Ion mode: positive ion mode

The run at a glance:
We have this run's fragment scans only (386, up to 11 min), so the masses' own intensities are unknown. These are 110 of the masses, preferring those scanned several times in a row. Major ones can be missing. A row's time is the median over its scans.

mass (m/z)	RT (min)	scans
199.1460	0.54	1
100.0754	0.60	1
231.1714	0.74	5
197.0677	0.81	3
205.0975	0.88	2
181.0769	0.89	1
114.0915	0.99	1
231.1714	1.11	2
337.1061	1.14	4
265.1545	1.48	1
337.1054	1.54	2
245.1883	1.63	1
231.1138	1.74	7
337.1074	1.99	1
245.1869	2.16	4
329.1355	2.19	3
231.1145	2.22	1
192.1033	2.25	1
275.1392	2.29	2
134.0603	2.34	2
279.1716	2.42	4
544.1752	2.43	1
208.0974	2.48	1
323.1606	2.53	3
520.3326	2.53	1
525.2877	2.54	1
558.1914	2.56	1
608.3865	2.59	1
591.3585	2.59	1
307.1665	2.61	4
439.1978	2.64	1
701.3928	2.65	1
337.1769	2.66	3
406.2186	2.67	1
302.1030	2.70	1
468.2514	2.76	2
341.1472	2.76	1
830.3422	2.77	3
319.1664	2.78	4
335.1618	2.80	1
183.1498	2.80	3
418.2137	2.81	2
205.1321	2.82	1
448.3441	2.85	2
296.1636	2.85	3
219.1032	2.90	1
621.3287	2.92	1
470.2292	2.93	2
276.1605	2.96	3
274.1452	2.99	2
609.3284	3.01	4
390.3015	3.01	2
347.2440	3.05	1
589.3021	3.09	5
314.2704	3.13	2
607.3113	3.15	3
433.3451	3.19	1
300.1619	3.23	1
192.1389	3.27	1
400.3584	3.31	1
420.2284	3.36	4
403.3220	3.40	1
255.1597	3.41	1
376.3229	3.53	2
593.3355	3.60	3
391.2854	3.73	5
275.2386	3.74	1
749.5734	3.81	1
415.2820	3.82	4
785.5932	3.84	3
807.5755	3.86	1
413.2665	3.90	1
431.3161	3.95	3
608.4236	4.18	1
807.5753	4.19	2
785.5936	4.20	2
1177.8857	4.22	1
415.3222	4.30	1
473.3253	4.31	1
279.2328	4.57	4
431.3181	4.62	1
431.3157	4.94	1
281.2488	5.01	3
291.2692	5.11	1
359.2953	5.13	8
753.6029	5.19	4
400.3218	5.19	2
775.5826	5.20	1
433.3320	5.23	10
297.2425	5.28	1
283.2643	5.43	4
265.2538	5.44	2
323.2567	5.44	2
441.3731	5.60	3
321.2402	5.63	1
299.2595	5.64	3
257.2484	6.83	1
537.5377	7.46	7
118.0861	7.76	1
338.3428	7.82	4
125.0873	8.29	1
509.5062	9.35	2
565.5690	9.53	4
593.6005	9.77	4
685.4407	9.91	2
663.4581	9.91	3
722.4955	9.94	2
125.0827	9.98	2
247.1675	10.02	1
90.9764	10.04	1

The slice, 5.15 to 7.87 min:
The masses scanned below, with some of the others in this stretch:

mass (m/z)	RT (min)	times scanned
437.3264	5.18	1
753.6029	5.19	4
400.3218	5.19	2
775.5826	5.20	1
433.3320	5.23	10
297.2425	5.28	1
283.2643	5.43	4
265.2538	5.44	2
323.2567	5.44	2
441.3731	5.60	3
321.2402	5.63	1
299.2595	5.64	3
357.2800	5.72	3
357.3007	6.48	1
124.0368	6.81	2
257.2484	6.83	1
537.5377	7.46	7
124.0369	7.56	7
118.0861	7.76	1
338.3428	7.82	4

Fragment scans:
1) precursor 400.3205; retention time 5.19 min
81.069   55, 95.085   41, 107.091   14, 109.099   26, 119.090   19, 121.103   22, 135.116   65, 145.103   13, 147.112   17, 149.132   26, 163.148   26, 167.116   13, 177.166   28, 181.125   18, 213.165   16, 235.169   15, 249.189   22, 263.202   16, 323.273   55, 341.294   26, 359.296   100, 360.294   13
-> The ion is C26H42NO2+.

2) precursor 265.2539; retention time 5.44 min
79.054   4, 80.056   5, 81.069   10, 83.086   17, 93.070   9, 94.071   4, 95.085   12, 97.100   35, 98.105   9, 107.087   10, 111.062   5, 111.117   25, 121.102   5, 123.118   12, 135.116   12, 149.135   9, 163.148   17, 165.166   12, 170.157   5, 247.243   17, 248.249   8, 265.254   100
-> Losses from the precursor: H2O to 247.243. C18H33O+; most likely C18H34O2 as [M+H-H2O]+. No structure assigned. Class: Fatty Acyls.

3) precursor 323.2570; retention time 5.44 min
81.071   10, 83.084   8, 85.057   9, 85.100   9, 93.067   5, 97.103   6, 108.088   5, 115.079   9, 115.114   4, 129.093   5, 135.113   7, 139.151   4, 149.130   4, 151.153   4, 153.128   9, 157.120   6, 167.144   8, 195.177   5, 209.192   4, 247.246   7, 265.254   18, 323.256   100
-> Tentative composition C20H35O3+.

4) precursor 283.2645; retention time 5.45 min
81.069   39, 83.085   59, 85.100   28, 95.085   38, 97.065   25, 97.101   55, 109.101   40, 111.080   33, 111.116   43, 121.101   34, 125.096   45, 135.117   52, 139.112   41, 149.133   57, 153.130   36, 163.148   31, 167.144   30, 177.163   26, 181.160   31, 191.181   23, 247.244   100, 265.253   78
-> Comes out with scan 2, and together they fit one molecule, C18H34O2, as [M+H-H2O]+ there and [M+H]+ here. The ion is then C18H35O2+.

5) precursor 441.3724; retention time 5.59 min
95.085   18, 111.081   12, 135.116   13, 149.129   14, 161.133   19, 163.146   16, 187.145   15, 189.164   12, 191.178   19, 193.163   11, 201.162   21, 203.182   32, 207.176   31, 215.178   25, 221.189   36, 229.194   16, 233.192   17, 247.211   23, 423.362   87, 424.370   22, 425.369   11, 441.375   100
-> The ion is C30H49O2+.

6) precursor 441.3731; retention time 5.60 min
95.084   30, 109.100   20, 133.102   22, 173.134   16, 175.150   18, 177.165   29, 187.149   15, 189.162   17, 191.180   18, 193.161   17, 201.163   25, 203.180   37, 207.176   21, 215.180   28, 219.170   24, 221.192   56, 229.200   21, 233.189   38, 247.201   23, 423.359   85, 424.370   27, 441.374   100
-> The ion is C30H49O2+. A better scan would help confirm this.

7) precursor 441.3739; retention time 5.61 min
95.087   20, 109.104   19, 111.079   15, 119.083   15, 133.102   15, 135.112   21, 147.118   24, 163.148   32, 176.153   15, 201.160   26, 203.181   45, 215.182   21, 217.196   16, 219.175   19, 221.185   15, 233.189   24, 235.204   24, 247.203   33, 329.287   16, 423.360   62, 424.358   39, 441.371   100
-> The ion is C30H49O2+.

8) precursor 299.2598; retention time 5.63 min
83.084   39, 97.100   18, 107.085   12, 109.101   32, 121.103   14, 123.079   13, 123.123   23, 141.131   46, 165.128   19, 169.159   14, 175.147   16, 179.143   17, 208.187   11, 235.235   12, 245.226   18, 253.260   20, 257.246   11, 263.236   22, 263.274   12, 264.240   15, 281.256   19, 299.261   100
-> Fragments with one fitting formula: 109.101 C8H13+. Formula: undetermined. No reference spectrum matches.

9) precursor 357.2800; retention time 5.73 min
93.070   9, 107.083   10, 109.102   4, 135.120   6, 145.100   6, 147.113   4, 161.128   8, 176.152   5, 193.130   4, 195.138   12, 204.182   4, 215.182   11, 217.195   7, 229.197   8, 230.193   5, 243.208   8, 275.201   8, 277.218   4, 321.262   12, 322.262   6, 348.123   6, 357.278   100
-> Tentative composition C24H37O2+.

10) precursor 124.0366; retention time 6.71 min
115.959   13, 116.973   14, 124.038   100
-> Tentative composition C4H7NNaO2+. A better scan would help confirm this.

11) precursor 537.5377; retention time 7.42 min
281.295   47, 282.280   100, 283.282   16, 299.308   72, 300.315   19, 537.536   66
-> [M+H]+ of C34H68N2O2; a weak lead is N-[2-(hexadecanoylamino)ethyl]hexadecanamide, CCCCCCCCCCCCCCCC(=O)NCCNC(=O)CCCCCCCCCCCCCCC or something close to it. Class: Fatty Acyls. A better scan would help confirm this.

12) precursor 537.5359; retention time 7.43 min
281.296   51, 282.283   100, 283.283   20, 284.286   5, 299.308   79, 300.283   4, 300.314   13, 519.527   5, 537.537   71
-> The ion is C34H69N2O2+. A better scan would help confirm this.

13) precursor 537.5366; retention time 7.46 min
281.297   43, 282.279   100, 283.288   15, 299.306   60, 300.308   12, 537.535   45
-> [M+H]+ of C34H68N2O2; a weak lead is N-[2-(hexadecanoylamino)ethyl]hexadecanamide, CCCCCCCCCCCCCCCC(=O)NCCNC(=O)CCCCCCCCCCCCCCC or something close to it. A better scan would help confirm this.

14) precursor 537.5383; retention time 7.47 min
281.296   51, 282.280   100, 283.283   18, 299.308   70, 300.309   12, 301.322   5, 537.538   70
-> [M+H]+ of C34H68N2O2; a weak lead is N-[2-(hexadecanoylamino)ethyl]hexadecanamide, CCCCCCCCCCCCCCCC(=O)NCCNC(=O)CCCCCCCCCCCCCCC or something close to it. Class: Fatty Acyls. A better scan would help confirm this.

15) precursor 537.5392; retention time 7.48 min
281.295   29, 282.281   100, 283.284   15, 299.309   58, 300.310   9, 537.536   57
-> The ion is C34H69N2O2+. A better scan would help confirm this.

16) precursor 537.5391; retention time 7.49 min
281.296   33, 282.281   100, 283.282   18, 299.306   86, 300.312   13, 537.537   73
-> [M+H]+ of C34H68N2O2; a weak lead is N-[2-(hexadecanoylamino)ethyl]hexadecanamide, CCCCCCCCCCCCCCCC(=O)NCCNC(=O)CCCCCCCCCCCCCCC or something close to it.

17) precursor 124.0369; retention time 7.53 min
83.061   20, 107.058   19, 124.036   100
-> Tentative composition C4H7NNaO2+. A better scan would help confirm this.

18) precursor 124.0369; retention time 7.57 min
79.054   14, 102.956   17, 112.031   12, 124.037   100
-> Tentative composition C4H7NNaO2+. A better scan would help confirm this.

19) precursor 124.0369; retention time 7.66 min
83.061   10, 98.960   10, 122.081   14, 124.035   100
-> Tentative composition C4H7NNaO2+. A better scan would help confirm this.

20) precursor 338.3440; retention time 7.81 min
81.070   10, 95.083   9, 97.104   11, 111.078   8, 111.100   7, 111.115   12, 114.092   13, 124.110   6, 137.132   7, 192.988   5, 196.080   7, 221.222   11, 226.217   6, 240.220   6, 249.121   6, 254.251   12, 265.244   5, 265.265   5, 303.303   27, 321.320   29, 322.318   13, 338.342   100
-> The ion is C22H44NO+. A better scan would help confirm this.

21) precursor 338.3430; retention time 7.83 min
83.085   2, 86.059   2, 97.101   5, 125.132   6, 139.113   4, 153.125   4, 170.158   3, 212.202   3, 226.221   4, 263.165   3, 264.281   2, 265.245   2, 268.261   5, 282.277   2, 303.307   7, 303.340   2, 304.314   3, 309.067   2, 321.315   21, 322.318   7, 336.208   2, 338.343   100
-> Losses from the precursor: NH3 to 321.315, H2O + NH3 to 303.307. Likely the lipid FA 22:1 amide (C22H43NO, [M+H]+).

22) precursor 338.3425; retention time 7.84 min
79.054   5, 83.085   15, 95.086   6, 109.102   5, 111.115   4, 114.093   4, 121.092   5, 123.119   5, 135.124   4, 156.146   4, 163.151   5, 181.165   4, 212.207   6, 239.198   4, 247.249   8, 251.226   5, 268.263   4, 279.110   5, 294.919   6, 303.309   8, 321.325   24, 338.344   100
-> The ion is C22H44NO+. A better scan would help confirm this.

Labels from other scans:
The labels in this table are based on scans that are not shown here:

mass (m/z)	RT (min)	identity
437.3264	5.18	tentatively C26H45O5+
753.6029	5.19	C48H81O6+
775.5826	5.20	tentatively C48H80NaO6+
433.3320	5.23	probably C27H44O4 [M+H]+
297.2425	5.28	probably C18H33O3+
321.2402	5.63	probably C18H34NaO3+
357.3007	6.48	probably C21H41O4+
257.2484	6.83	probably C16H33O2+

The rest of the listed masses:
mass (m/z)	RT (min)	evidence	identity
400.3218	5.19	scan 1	C26H42NO2+
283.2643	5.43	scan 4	probably C18H35O2+
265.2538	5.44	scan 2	probably C18H34O2 [M+H-H2O]+
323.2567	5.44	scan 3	tentatively C20H35O3+
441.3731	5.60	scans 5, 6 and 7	C30H49O2+
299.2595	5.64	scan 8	no label
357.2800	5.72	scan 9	tentatively C24H37O2+
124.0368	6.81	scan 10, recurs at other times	tentatively C4H7NNaO2+ (perhaps background, or a peak's tail)
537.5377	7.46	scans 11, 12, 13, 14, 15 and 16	tentatively N-[2-(hexadecanoylamino)ethyl]hexadecanamide or an isomer, C34H68N2O2 [M+H]+, usually a lab contaminant
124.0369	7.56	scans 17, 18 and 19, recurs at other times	tentatively C4H7NNaO2+ (perhaps background, or a peak's tail)
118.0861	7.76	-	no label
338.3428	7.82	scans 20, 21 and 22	likely FA 22:1 amide, C22H43NO [M+H]+, usually a lab contaminant